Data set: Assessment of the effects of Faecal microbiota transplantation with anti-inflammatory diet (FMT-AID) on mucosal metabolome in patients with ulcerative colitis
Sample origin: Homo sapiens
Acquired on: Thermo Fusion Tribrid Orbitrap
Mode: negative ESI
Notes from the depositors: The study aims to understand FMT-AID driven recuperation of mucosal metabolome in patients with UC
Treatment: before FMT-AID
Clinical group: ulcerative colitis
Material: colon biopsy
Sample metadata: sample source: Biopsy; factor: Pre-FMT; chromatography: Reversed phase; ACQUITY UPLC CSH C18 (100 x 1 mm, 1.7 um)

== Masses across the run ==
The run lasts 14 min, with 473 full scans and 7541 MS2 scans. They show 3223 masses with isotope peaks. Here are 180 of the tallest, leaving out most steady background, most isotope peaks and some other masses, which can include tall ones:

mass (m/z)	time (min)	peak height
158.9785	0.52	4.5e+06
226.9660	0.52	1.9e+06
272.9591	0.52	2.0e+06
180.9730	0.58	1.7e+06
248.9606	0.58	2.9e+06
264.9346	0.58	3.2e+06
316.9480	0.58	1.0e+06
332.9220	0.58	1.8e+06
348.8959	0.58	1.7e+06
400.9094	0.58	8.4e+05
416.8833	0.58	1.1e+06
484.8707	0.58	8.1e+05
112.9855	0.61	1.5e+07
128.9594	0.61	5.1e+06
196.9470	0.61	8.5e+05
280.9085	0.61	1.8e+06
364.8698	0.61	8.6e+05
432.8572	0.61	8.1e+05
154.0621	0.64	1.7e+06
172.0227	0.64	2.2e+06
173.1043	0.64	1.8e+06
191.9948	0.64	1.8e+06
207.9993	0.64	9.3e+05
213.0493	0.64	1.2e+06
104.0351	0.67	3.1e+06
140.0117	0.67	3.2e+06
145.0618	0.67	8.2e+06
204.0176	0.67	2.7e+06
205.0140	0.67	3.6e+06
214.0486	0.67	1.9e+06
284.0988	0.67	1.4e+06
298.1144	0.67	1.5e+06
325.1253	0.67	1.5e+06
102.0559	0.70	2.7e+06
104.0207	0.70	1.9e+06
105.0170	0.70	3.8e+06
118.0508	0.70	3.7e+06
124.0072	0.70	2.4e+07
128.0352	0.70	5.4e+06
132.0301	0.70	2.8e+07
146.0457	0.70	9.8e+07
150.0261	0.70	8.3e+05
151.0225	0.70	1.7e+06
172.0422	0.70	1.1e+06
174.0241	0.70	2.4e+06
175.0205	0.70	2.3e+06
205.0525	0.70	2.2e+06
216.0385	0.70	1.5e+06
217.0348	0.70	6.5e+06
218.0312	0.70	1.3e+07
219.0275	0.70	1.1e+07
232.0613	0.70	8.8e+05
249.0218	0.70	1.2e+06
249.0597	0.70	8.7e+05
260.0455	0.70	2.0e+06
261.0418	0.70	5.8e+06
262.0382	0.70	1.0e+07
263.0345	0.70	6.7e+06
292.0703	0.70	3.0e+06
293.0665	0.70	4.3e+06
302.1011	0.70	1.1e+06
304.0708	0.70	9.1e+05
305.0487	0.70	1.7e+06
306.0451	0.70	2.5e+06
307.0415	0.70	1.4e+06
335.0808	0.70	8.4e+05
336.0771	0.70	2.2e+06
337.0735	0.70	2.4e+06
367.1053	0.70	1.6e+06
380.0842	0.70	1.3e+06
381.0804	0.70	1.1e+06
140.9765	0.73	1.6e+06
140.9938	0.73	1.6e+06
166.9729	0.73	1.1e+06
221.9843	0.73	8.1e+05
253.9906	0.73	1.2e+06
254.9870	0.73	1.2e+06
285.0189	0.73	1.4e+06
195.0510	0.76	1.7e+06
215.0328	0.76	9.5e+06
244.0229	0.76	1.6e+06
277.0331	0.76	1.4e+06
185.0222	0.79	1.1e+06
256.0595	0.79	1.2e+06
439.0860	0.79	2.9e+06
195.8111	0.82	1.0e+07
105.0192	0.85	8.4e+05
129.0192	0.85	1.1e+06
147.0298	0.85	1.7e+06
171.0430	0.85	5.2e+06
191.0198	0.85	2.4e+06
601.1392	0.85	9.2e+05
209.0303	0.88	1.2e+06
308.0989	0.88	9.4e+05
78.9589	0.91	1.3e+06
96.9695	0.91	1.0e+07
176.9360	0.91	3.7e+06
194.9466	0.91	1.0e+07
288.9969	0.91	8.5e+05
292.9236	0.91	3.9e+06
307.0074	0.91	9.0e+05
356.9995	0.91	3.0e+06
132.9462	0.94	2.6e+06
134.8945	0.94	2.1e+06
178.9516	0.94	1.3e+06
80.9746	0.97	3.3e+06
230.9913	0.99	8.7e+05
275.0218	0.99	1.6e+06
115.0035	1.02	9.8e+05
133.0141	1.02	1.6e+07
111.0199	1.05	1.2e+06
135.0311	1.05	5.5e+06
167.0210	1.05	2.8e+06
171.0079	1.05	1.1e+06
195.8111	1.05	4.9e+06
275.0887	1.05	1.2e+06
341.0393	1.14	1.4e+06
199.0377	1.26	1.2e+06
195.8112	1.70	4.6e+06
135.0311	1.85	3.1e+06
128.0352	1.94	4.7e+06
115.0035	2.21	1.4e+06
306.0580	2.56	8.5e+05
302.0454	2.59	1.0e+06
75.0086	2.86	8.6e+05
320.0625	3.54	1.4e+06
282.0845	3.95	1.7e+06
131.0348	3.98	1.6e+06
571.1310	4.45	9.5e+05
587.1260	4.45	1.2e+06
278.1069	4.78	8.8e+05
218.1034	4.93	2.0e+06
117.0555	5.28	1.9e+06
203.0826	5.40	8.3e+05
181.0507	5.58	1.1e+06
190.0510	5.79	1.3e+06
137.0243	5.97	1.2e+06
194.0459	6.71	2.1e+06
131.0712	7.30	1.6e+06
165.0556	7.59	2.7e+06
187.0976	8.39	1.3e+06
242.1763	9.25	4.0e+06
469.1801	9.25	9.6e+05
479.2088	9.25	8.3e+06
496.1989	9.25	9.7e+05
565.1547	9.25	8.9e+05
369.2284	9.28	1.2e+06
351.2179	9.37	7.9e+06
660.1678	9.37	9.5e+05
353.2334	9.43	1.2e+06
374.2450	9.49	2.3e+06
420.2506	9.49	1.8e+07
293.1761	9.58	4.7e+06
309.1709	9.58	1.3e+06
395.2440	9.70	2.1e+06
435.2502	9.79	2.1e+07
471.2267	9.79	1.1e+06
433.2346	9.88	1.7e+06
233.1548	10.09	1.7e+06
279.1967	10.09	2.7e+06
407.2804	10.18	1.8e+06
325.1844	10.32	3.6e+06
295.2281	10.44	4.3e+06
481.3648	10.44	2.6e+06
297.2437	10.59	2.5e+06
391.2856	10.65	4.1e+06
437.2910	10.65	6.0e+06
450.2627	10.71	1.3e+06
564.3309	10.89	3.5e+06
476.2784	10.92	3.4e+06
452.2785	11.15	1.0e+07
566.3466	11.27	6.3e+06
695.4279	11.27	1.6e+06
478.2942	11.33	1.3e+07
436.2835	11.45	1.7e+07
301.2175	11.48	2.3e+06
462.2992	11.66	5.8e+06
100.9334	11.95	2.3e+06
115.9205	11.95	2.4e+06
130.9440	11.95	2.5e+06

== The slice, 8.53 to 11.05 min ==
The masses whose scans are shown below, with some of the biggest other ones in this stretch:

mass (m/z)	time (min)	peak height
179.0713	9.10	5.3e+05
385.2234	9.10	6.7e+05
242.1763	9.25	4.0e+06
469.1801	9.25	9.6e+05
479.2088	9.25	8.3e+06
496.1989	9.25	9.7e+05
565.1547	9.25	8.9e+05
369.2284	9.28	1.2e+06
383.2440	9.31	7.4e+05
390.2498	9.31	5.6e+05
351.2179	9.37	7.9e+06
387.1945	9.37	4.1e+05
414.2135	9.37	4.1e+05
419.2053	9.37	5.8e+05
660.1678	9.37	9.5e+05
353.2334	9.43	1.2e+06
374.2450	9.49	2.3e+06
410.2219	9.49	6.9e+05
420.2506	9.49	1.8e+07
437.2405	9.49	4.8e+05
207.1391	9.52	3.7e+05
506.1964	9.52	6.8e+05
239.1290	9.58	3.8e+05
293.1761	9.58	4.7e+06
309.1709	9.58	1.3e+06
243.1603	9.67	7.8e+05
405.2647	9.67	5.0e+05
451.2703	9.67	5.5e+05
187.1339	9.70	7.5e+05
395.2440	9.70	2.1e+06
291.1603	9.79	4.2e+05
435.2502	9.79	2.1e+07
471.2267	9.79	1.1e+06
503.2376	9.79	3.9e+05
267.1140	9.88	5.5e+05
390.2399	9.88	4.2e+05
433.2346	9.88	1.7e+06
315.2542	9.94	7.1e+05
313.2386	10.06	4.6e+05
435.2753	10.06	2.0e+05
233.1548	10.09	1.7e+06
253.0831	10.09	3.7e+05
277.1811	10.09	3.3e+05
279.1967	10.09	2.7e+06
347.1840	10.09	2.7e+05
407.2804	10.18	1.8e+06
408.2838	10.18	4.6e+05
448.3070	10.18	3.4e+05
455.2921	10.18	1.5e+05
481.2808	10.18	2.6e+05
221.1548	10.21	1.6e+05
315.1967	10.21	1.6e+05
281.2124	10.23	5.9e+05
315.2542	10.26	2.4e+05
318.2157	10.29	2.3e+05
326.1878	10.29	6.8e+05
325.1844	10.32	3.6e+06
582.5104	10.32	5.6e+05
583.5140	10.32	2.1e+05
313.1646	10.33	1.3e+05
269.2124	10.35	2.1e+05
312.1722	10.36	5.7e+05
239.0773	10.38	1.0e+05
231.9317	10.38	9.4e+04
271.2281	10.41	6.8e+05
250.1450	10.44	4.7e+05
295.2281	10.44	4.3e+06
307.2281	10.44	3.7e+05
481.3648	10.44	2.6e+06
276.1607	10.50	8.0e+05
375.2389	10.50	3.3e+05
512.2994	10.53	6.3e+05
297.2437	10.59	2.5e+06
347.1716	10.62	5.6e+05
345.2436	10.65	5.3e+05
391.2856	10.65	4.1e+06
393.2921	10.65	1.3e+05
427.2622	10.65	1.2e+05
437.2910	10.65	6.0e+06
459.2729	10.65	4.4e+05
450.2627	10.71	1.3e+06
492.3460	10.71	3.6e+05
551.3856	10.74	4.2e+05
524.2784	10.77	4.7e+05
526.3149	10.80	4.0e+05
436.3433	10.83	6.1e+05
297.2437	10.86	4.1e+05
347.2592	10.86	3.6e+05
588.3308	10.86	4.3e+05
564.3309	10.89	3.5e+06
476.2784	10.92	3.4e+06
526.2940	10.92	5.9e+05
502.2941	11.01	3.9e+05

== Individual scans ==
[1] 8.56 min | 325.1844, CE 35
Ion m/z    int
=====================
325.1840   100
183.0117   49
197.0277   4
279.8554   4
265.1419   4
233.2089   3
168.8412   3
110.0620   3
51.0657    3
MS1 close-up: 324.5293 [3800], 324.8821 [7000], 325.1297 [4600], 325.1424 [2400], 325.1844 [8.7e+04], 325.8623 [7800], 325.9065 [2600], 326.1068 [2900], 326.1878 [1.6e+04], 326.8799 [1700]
Tentatively Dodecylbenzenesulfonic acid, CCCCCCCCCCCCc1ccc(S(=O)(=O)O)cc1 or a related isomer (C18H30O3S, [M-H]-).
Fragment ions: 325.1840: C18H29O3S- (precursor); 197.0277: C9H9O3S- (loss of C9H20); 183.0117: C8H7O3S- (loss of C10H22)

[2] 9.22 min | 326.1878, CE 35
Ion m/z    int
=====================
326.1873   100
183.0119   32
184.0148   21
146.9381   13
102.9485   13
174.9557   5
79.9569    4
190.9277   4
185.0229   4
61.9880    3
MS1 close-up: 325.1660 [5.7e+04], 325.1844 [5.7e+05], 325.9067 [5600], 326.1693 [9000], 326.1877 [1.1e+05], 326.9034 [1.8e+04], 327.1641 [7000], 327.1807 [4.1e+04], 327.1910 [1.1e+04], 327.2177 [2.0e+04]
Ion formula C18H29O3S-; adduct and structure open. The selected precursor is its M+1 isotope peak.

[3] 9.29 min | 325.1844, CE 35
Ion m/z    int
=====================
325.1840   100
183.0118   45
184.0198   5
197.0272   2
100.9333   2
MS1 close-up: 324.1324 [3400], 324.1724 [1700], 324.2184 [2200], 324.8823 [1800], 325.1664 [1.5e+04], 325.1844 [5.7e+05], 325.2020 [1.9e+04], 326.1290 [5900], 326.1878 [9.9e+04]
Tentatively 4-dodecan-6-ylbenzenesulfonic acid, CCCCCCC(CCCCC)c1ccc(S(=O)(=O)O)cc1 or a related isomer (C18H30O3S, [M-H]-). Class: Benzene and substituted derivatives.
Fragment ions: 325.1840: C18H29O3S- (precursor); 197.0272: C9H9O3S- (loss of C9H20); 184.0198: C8H8O3S-•; 183.0118: C8H7O3S- (loss of C10H22)

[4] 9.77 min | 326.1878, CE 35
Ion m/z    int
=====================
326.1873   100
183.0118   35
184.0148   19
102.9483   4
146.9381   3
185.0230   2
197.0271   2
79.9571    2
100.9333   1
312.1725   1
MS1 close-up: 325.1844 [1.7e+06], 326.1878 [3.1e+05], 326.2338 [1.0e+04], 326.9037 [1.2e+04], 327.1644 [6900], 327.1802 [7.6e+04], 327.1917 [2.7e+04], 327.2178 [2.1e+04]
Tentatively 4-dodecan-6-ylbenzenesulfonic acid, CCCCCCC(CCCCC)c1ccc(S(=O)(=O)O)cc1 or a related isomer (C18H30O3S, [M-H]-). Class: Benzene and substituted derivatives. The selected precursor is its M+1 isotope peak.

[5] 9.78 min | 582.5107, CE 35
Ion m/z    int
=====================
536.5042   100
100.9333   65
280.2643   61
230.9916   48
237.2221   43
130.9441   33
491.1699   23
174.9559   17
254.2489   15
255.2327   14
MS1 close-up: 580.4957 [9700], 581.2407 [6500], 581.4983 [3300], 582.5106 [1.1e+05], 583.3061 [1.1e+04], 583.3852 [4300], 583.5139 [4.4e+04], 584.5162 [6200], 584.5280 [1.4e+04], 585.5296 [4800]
Ion formula C35H68NO5-; adduct and structure open. A better scan would help confirm this.
Fragment ions: 536.5042: C34H66NO3- (loss of CH2O2); 280.2643: C18H34NO-; 255.2327: C16H31O2-; 254.2489: C16H32NO-; 237.2221: C16H29O-

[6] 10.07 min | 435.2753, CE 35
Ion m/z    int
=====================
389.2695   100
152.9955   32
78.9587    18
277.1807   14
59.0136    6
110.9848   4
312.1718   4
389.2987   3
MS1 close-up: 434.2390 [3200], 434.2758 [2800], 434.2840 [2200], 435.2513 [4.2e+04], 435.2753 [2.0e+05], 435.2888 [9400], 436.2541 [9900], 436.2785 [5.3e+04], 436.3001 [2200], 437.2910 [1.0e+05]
Ion formula C25H39O6-; adduct and structure open.
Fragment ions: 389.2695: C24H37O4- (loss of CH2O2); 277.1807: C17H25O3- (loss of C8H14O3); 59.0136: C2H3O2-

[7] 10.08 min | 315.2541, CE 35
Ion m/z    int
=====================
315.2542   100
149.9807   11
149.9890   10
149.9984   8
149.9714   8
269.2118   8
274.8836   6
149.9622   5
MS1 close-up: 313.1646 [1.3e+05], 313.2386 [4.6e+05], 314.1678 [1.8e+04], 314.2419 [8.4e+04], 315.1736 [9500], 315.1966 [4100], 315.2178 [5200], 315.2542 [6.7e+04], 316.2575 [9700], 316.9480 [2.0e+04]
Tentative composition C18H35O4-.

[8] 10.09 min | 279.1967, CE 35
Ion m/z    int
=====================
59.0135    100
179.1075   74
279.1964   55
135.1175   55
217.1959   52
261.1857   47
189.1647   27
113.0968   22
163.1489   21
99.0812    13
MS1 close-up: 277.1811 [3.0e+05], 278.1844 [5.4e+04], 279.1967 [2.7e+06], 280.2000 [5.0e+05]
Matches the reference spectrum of FA 17:3;O: C17H28O3, ion [M-H]-. The places of the oxygens and of any double bond are not determined.
Fragment ions: 279.1964: C17H27O3- (precursor); 261.1857: C17H25O2- (loss of H2O); 217.1959: C16H25- (loss of CH2O3); 189.1647: C14H21- (loss of C3H6O3); 179.1075: C11H15O2- (loss of C6H12O); 163.1489: C12H19- (loss of C5H8O3); 135.1175: C10H15- (loss of C7H12O3); 113.0968: C7H13O- (loss of C10H14O2); 59.0135: C2H3O2-

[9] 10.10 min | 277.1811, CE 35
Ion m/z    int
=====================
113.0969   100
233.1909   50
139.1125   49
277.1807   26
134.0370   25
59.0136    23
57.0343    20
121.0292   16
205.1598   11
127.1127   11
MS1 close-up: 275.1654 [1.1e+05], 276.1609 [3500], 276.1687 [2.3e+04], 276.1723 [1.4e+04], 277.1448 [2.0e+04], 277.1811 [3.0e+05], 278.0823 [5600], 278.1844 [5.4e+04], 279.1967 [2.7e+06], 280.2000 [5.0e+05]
Comes out with scan 6, which has this ion among its fragments, so it may be a piece formed before the scan. Without that clue: Ion formula C17H25O3-; adduct and structure open.
Fragment ions: 277.1807: C17H25O3- (precursor); 233.1909: C16H25O- (loss of CO2); 205.1598: C14H21O- (loss of C3H4O2); 139.1125: C9H15O- (loss of C8H10O2); 134.0370: C8H6O2-•; 127.1127: C8H15O- (loss of C9H10O2); 121.0292: C7H5O2- (loss of C10H20O); 113.0969: C7H13O- (loss of C10H12O2); 59.0136: C2H3O2-; 57.0343: C3H5O-

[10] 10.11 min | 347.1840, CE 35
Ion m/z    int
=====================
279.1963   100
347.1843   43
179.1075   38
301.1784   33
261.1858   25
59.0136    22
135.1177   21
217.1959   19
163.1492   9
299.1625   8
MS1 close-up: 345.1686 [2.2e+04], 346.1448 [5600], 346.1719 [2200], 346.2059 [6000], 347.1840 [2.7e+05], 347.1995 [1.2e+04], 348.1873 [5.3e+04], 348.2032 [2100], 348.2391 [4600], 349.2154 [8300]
Appears at about the same time as scan 8, and together they fit one molecule, C17H28O3, as [M-H]- there and [M-H+HCOONa]- here. So this ion is probably C18H28NaO5-.
Fragment ions: 347.1843: C18H28NaO5- (precursor); 301.1784: C17H26NaO3- (loss of CH2O2); 299.1625: C17H24NaO3- (loss of CH4O2); 279.1963: C17H27O3- (loss of CHNaO2); 261.1858: C17H25O2- (loss of CH3NaO3); 217.1959: C16H25- (loss of C2H3NaO5); 179.1075: C11H15O2- (loss of C7H13NaO3); 163.1492: C12H19- (loss of C6H9NaO5); 135.1177: C10H15-; 59.0136: C2H3O2-

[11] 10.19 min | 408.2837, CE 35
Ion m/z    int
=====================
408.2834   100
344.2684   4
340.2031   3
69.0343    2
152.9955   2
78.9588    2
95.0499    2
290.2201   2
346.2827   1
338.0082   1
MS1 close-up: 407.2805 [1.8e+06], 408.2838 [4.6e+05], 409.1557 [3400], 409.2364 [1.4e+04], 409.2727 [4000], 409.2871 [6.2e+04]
Ion formula C24H39O5-; adduct and structure open. The selected precursor is its M+1 isotope peak.

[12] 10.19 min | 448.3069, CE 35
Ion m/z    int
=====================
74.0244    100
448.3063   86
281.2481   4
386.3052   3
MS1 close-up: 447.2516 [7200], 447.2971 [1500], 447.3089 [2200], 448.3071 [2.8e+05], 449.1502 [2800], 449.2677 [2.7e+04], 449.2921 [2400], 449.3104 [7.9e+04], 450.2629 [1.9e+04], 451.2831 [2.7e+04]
[M-H]- of C26H43NO5; probably glycodeoxycholic acid, CC(CCC(=O)NCC(=O)O)C1CCC2C3CCC4CC(O)CCC4(C)C3CC(O)C12C or a near isomer. A better scan would help confirm this.
Fragment ions: 448.3063: C26H42NO5- (precursor); 281.2481: C18H33O2- (loss of C8H9NO3); 74.0244: C2H4NO2-
Structure candidates for C26H43NO5 [M-H]-, most likely first: glycodeoxycholic acid, CC(CCC(=O)NCC(=O)O)C1CCC2C3CCC4CC(O)CCC4(C)C3CC(O)C12C (0.31); Glycoursodeoxycholic acid, CC(CCC(=O)NCC(=O)O)C1CCC2C3C(O)CC4CC(O)CCC4(C)C3CCC12C (0.09); Glycohyodeoxycholic acid, CC(CCC(=O)NCC(=O)O)C1CCC2C3CC(O)C4CC(O)CCC4(C)C3CCC12C (0.06); something else (0.54)

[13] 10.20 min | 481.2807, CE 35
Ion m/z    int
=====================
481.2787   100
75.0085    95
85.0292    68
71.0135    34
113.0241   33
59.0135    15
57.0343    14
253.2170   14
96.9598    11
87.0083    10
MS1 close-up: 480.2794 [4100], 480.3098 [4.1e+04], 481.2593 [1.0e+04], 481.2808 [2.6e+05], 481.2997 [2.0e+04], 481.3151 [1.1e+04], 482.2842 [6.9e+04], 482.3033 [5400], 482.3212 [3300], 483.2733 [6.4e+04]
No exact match. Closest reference: Androsterone glucuronide, CC12CCC3C(CCC4CC(OC5OC(C(=O)O)C(O)C(O)C5O)CCC43C)C1CCC2=O ([M-H]- 465.2494), shifted by +16.0313 (+CH4). That gives C26H42O8 ([M-H]-). Treat the relationship as a lead only.
Fragment ions: 481.2787: C26H41O8- (precursor); 113.0241: C5H5O3-; 87.0083: C3H3O3-; 85.0292: C4H5O2-; 75.0085: C2H3O3-; 71.0135: C3H3O2-; 59.0135: C2H3O2-; 57.0343: C3H5O-

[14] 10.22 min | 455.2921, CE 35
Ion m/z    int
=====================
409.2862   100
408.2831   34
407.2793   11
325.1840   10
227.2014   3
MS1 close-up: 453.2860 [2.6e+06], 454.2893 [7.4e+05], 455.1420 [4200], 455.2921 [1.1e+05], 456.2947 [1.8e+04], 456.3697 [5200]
Ion formula C25H41O7-; adduct and structure open. The selected precursor is its M+2 isotope peak.

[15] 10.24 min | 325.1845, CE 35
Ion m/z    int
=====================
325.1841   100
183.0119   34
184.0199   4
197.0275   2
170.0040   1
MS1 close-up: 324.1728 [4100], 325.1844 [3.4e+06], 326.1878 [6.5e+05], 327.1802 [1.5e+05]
Tentatively 4-dodecan-6-ylbenzenesulfonic acid, CCCCCCC(CCCCC)c1ccc(S(=O)(=O)O)cc1 or a related isomer (C18H30O3S, [M-H]-).
Fragment ions: 325.1841: C18H29O3S- (precursor); 197.0275: C9H9O3S- (loss of C9H20); 184.0199: C8H8O3S-•; 183.0119: C8H7O3S- (loss of C10H22)

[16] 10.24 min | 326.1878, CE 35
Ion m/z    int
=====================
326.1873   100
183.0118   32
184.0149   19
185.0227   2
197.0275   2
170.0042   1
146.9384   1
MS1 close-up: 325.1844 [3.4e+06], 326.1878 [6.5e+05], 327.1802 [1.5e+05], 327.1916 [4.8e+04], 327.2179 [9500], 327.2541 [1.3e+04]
Ion C18H29O3S-, likely [M-H]- of C18H30O3S; structure open. The selected precursor is its M+1 isotope peak.

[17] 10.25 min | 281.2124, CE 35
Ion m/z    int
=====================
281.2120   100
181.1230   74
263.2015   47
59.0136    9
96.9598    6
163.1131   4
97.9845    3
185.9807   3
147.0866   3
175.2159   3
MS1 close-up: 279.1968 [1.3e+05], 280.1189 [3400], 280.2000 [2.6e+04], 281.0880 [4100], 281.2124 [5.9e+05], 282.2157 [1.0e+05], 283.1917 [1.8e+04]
Probably FA 17:2;O, C17H30O3, as [M-H]-.
Fragment ions: 281.2120: C17H29O3- (precursor); 263.2015: C17H27O2- (loss of H2O); 181.1230: C11H17O2- (loss of C6H12O); 163.1131: C11H15O- (loss of C6H14O2); 59.0136: C2H3O2-

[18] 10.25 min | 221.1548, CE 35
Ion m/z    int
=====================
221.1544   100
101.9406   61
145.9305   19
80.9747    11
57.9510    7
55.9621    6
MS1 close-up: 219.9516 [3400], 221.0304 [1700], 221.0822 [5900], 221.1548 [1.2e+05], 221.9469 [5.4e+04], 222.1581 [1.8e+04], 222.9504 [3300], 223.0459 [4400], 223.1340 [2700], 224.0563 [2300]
Tentative composition C14H21O2-.

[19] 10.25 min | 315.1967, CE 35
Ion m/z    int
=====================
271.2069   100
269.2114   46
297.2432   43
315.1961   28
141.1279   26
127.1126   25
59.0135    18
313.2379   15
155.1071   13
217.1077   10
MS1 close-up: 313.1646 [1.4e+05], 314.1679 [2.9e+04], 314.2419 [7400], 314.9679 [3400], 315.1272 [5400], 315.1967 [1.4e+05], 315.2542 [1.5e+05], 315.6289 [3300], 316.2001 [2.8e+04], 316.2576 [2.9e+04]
Tentatively 15-deoxy-PGJ2, CCCCCC=CC=C1C(=O)C=CC1CC=CCCCC(=O)O or a related isomer (C20H28O3, [M-H]-). The spectrum may be mixed.
Fragment ions: 315.1961: C20H27O3- (precursor); 271.2069: C19H27O- (loss of CO2); 155.1071: C9H15O2- (loss of C11H12O); 141.1279: C9H17O- (loss of C11H10O2); 127.1126: C8H15O- (loss of C12H12O2); 59.0135: C2H3O2-
Structure candidates for C20H28O3 [M-H]-, most likely first: 15-deoxy-PGJ2, CCCCCC=CC=C1C(=O)C=CC1CC=CCCCC(=O)O (0.44); 15-deoxy-Delta(12,14)-prostaglandin A2, CCCCCC=CC=C1C=CC(=O)C1CC=CCCCC(=O)O (0.08); something else (0.48)

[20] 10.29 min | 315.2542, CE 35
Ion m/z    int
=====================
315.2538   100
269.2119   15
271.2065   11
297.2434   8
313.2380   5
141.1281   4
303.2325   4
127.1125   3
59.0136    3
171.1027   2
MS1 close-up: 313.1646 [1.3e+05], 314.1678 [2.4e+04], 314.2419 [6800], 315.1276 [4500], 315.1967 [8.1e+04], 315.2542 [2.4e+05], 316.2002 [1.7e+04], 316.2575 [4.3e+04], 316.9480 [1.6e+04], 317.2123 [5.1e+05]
Tentatively 8,10-dihydroxyoctadecanoic acid, CCCCCCCCC(O)CC(O)CCCCCCC(=O)O or a related isomer (C18H36O4, [M-H]-). Class: Fatty Acyls.
Fragment ions: 315.2538: C18H35O4- (precursor); 297.2434: C18H33O3- (loss of H2O); 269.2119: C16H29O3- (loss of C2H6O); 171.1027: C9H15O3- (loss of C9H20O); 141.1281: C9H17O- (loss of C9H18O3); 127.1125: C8H15O- (loss of C10H20O3); 59.0136: C2H3O2-

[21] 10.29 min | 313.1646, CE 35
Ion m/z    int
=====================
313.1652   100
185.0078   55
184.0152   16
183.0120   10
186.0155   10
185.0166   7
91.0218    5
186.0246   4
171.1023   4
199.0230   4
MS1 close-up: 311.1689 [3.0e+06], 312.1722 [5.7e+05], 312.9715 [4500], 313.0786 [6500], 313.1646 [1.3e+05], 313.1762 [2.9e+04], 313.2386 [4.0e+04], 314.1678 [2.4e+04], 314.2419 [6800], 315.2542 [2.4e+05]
Tentative composition C17H27O3S-. The selected precursor is its M+2 isotope peak.

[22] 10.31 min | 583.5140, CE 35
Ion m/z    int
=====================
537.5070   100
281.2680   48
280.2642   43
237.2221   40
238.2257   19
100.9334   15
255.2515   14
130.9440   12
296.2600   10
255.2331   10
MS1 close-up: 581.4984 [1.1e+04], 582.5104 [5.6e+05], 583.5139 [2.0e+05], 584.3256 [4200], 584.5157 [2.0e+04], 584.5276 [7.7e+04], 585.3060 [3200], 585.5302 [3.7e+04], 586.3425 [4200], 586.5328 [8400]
Ion formula C35H68NO5-; adduct and structure open. The selected precursor is its M+1 isotope peak.

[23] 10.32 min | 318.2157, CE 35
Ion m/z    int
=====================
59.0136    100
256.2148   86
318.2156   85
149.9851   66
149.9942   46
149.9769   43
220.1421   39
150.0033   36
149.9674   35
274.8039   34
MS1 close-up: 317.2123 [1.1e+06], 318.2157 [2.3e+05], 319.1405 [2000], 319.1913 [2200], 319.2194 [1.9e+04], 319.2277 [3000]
Tentative composition C20H29O3-. The selected precursor is its M+1 isotope peak.

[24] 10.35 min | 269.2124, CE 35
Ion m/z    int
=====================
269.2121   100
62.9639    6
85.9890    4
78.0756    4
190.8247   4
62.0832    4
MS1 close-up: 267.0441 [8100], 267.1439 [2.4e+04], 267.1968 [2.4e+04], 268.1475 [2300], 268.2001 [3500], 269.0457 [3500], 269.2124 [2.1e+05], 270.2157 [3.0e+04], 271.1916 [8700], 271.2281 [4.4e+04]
Tentative composition C16H29O3-. A better scan would help confirm this.

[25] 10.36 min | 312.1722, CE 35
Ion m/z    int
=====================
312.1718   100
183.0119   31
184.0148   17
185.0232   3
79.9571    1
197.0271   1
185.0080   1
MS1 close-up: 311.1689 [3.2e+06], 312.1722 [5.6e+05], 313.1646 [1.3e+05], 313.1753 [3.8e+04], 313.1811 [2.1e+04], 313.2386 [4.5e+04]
Ion C17H27O3S-, likely [M-H]- of C17H28O3S; structure open. The selected precursor is its M+1 isotope peak.

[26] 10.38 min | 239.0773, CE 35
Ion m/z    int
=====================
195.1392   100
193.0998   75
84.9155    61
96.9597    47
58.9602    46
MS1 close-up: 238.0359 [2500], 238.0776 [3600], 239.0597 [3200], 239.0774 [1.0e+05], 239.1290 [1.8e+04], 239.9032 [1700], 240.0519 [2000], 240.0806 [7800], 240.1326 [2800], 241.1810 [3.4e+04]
Tentative composition C8H15O8-. Some main peaks are unassigned, so the spectrum may be mixed.

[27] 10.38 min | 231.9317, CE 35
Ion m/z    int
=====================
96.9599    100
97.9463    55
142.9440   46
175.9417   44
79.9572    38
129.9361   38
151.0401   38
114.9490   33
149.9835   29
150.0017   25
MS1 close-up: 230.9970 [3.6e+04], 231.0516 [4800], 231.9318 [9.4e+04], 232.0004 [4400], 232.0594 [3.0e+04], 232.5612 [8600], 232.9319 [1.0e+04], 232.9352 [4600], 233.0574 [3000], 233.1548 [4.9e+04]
Reads as inorganic or metal-containing ion.

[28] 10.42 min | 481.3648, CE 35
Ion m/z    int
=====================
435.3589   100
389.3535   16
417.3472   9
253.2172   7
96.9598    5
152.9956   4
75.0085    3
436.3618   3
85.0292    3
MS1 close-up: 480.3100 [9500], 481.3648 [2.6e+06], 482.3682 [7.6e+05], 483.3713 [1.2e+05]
Tentative composition C27H49N2O5-.
Fragment ions: 435.3589: C26H47N2O3- (loss of CH2O2); 417.3472: C26H45N2O2- (loss of CH2O2 + H2O); 389.3535: C25H45N2O- (loss of C2H4O4); 253.2172: C16H29O2-

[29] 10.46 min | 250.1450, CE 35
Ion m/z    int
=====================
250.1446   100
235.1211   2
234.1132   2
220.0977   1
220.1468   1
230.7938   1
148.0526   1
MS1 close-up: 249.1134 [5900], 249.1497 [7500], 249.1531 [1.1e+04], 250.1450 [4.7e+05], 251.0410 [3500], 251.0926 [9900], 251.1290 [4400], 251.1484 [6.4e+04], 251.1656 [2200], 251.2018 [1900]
Level 3: C14H21NO3 | [M-H]- | 2,6-Di-tert-butyl-4-nitrophenol or isomer | CC(C)(C)c1cc([N+](=O)[O-])cc(C(C)(C)C)c1O.
Fragment ions: 250.1446: C14H20NO3- (precursor); 235.1211: C13H17NO3-•; 234.1132: C13H16NO3- (loss of CH4); 220.0977: C12H14NO3- (loss of C2H6); 148.0526: C9H8O2-•

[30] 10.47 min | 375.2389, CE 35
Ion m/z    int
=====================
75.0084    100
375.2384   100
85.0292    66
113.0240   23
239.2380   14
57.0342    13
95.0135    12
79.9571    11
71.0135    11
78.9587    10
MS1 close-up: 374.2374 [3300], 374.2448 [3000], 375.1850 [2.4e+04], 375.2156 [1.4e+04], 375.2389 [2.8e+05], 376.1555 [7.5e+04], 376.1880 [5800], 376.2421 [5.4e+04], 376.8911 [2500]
Ion C19H35O7-, likely [M-H]- of C19H36O7; structure open.
Fragment ions: 375.2384: C19H35O7- (precursor); 239.2380: C16H31O- (loss of C3H4O6); 113.0240: C5H5O3-; 95.0135: C5H3O2-; 85.0292: C4H5O2-; 75.0084: C2H3O3-; 71.0135: C3H3O2-; 57.0342: C3H5O-

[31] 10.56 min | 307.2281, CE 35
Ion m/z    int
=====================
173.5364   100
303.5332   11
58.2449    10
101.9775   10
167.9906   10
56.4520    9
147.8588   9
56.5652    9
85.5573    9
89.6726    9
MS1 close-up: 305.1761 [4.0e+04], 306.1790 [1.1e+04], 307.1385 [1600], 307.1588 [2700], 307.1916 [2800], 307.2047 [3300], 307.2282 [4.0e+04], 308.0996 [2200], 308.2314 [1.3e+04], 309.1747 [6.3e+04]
Ion formula C19H31O3-; adduct and structure open. A better scan would help confirm this. Some main peaks are unassigned, so the spectrum may be mixed.

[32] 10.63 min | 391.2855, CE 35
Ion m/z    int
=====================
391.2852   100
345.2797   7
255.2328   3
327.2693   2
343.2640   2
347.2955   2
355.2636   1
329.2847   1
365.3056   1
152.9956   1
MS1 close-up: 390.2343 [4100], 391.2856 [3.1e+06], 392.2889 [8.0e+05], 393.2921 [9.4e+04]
Level 2: Deoxycholic acid | C24H40O4 | [M-H]- | CC(CCC(=O)O)C1CCC2C3CCC4CC(O)CCC4(C)C3CC(O)C12C The spectrum does not separate it from ChenoDeoxyCholic acid (CC(CCC(=O)O)C1CCC2C3C(O)CC4CC(O)CCC4(C)C3CCC12C).
Fragment ions: 391.2852: C24H39O4- (precursor); 355.2636: C24H35O2- (loss of 2 H2O); 347.2955: C23H39O2- (loss of CO2); 345.2797: C23H37O2- (loss of CH2O2); 343.2640: C23H35O2- (loss of CH4O2); 329.2847: C23H37O- (loss of CH2O3); 327.2693: C23H35O- (loss of CH2O2 + H2O)

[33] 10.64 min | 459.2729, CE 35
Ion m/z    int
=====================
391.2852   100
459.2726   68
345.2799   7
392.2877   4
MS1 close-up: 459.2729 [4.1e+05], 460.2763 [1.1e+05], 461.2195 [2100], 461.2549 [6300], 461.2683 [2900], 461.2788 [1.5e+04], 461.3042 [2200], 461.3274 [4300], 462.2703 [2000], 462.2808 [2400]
Elutes with scan 32, and the two masses fit one molecule, C24H40O4, as [M-H]- there and [M-H+HCOONa]- here. So this ion is probably C25H40NaO6-.
Fragment ions: 459.2726: C25H40NaO6- (precursor); 391.2852: C24H39O4- (loss of CHNaO2); 345.2799: C23H37O2- (loss of C2H3NaO4)

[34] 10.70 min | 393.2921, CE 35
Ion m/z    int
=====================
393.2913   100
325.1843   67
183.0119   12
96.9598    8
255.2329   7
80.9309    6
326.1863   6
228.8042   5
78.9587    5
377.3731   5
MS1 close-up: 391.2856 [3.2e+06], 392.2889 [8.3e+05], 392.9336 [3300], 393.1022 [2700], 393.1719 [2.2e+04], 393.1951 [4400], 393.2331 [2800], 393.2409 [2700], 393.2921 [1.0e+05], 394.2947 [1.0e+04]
Tentative composition C24H39O4-. The selected precursor is its M+2 isotope peak.

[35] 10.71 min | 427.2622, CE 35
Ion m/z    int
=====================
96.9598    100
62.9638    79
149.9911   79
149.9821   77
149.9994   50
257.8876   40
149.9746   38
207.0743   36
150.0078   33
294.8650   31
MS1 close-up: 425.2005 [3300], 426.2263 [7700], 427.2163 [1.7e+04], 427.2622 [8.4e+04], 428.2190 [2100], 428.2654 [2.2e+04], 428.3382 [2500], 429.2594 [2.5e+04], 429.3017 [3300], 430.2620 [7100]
Elutes with scan 32, and together they fit one molecule, C24H40O4, as [M-H]- there and [M+Cl]- here. The ion is then C24H40ClO4-.

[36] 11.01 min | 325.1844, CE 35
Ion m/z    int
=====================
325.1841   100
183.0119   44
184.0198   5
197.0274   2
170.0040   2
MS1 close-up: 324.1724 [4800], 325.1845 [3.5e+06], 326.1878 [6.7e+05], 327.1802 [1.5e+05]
Tentatively 4-dodecan-6-ylbenzenesulfonic acid, CCCCCCC(CCCCC)c1ccc(S(=O)(=O)O)cc1 or a related isomer (C18H30O3S, [M-H]-).
Fragment ions: 325.1841: C18H29O3S- (precursor); 197.0274: C9H9O3S- (loss of C9H20); 184.0198: C8H8O3S-•; 183.0119: C8H7O3S- (loss of C10H22)

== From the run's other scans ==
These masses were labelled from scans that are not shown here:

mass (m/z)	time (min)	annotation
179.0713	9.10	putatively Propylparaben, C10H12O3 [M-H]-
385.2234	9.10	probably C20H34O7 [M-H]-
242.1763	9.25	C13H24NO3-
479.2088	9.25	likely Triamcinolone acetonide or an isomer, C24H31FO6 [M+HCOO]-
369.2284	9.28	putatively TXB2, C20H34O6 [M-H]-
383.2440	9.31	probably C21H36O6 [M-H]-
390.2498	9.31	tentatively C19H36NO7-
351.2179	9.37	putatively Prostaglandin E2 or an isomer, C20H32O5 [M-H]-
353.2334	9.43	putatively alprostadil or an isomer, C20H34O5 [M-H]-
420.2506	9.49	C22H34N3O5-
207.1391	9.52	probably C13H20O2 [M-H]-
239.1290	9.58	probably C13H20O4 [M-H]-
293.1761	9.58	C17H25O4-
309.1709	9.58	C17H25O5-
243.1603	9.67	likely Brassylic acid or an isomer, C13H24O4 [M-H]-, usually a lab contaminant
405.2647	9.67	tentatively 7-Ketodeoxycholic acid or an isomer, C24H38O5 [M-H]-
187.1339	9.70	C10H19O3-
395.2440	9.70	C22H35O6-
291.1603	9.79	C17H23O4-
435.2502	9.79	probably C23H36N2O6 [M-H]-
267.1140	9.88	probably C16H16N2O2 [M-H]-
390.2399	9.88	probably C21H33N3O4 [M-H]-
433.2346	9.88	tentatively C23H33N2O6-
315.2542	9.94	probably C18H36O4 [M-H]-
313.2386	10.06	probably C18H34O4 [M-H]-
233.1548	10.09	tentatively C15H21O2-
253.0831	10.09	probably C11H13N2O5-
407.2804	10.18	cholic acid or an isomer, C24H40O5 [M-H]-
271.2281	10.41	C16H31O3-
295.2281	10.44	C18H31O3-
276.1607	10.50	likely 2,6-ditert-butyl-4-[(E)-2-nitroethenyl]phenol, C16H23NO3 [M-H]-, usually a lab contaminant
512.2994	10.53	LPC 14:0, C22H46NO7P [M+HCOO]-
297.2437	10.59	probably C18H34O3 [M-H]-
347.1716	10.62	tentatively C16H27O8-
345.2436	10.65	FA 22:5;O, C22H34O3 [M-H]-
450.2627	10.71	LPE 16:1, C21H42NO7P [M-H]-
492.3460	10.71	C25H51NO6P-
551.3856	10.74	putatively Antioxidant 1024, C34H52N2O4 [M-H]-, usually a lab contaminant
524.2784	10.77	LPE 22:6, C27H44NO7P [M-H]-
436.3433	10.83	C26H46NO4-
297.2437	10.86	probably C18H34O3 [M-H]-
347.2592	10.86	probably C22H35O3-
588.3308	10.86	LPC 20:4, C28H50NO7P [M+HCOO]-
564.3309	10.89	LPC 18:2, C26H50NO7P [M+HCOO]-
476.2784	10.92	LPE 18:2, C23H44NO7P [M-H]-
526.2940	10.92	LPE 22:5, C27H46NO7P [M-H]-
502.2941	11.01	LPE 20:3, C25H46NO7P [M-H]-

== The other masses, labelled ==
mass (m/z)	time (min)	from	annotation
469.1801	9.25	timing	probably [M+Cl]- of the molecule that gives 479.2088 (likely Triamcinolone acetonide or an isomer)
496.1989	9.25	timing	probably [M+NO3]- of the molecule that gives 479.2088 (likely Triamcinolone acetonide or an isomer)
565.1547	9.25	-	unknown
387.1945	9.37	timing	probably [M+Cl]- of the molecule that gives 351.2179 (putatively Prostaglandin E2 or an isomer)
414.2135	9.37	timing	probably [M+NO3]- of the molecule that gives 351.2179 (putatively Prostaglandin E2 or an isomer)
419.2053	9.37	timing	probably [M-H+HCOONa]- of the molecule that gives 351.2179 (putatively Prostaglandin E2 or an isomer)
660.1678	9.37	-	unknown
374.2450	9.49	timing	probably [M-H]- of the molecule that gives 420.2506 (C21H33N3O3)
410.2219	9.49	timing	probably [M+Cl]- of the molecule that gives 420.2506 (C21H33N3O3)
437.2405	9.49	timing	probably [M+NO3]- of the molecule that gives 420.2506 (C21H33N3O3)
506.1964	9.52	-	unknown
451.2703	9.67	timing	probably [M+HCOO]- of the molecule that gives 405.2647 (tentatively 7-Ketodeoxycholic acid or an isomer)
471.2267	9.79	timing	probably [M+Cl]- of the molecule that gives 435.2502 (C23H36N2O6)
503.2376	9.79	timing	probably [M-H+HCOONa]- of the molecule that gives 435.2502 (C23H36N2O6)
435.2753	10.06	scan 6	C25H39O6-
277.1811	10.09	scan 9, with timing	C17H25O3-, probably an in-source fragment of the molecule that gives 435.2753 (C25H39O6-)
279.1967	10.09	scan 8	putatively FA 17:3;O, C17H28O3 [M-H]-
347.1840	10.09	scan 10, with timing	probably [M-H+HCOONa]- of the molecule that gives 279.1967 (putatively FA 17:3;O)
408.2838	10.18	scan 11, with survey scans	probably an isotope peak of 407.2804
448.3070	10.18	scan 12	likely glycodeoxycholic acid or an isomer, C26H43NO5 [M-H]-
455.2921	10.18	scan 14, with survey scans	probably an isotope peak of 453.2859
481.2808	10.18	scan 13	probably C26H42O8 [M-H]-
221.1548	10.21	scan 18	tentatively C14H21O2-
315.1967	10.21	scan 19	tentatively 15-deoxy-PGJ2 or an isomer, C20H28O3 [M-H]- (the spectrum may be mixed)
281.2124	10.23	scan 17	likely FA 17:2;O, C17H30O3 [M-H]-
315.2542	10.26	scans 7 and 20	tentatively 8,10-dihydroxyoctadecanoic acid or an isomer, C18H36O4 [M-H]-
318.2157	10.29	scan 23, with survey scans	probably an isotope peak of 317.2123
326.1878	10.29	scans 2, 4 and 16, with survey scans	probably an isotope peak of 325.1844
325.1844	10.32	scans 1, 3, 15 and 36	tentatively Dodecylbenzenesulfonic acid or an isomer, C18H30O3S [M-H]-, usually a lab contaminant
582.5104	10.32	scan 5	probably C35H68NO5-
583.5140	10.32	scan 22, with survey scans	probably an isotope peak of 582.5104
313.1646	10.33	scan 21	perhaps an isotope peak of C17H27O3S-
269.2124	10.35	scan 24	tentatively C16H29O3-
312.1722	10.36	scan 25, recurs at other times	perhaps an isotope peak of C17H27O3S- (perhaps background, or a peak's tail)
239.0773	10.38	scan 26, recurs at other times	tentatively C8H15O8- (the spectrum may be mixed) (perhaps background, or a peak's tail)
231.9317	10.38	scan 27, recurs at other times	probably an inorganic or metal-containing ion (perhaps background, or a peak's tail)
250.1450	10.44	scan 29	tentatively 2,6-Di-tert-butyl-4-nitrophenol or an isomer, C14H21NO3 [M-H]-, usually a lab contaminant
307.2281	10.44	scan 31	probably C19H31O3- (the spectrum may be mixed)
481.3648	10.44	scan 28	tentatively C27H49N2O5-
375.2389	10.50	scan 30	probably C19H36O7 [M-H]-
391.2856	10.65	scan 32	putatively Deoxycholic acid or an isomer, C24H40O4 [M-H]-
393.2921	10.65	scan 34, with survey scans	probably an isotope peak of 391.2856
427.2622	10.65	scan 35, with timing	probably [M+Cl]- of the molecule that gives 391.2856 (putatively Deoxycholic acid or an isomer)
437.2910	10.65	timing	probably [M+HCOO]- of the molecule that gives 391.2856 (putatively Deoxycholic acid or an isomer)
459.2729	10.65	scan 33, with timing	probably [M-H+HCOONa]- of the molecule that gives 391.2856 (putatively Deoxycholic acid or an isomer)
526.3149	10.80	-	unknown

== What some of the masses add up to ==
- At 9.25 min, 3 masses probably come from one molecule, likely Triamcinolone acetonide or an isomer (C24H31FO6): 479.2088 [M+HCOO]-, 469.1801 [M+Cl]- and 496.1989 [M+NO3]-.
- At 9.37 min, 4 masses probably come from one molecule, putatively Prostaglandin E2 or an isomer (C20H32O5): 351.2179 [M-H]-, 387.1945 [M+Cl]-, 414.2135 [M+NO3]- and 419.2053 [M-H+HCOONa]-.
- At 9.49 min, 4 masses probably come from one molecule, C21H33N3O3: 420.2506 [M+HCOO]-, 374.2450 [M-H]-, 410.2219 [M+Cl]- and 437.2405 [M+NO3]-.
- At 9.67 min, 2 masses probably come from one molecule, tentatively 7-Ketodeoxycholic acid or an isomer (C24H38O5): 405.2647 [M-H]- and 451.2703 [M+HCOO]-.
- At 9.79 min, 3 masses probably come from one molecule, C23H36N2O6: 435.2502 [M-H]-, 471.2267 [M+Cl]- and 503.2376 [M-H+HCOONa]-.
- At 10.09 min, 2 masses probably come from one molecule, putatively FA 17:3;O (C17H28O3): 279.1967 [M-H]- and 347.1840 [M-H+HCOONa]-.
- At 10.65 min, 4 masses probably come from one molecule, putatively Deoxycholic acid or an isomer (C24H40O4): 391.2856 [M-H]-, 437.2910 [M+HCOO]-, 427.2622 [M+Cl]- and 459.2729 [M-H+HCOONa]-.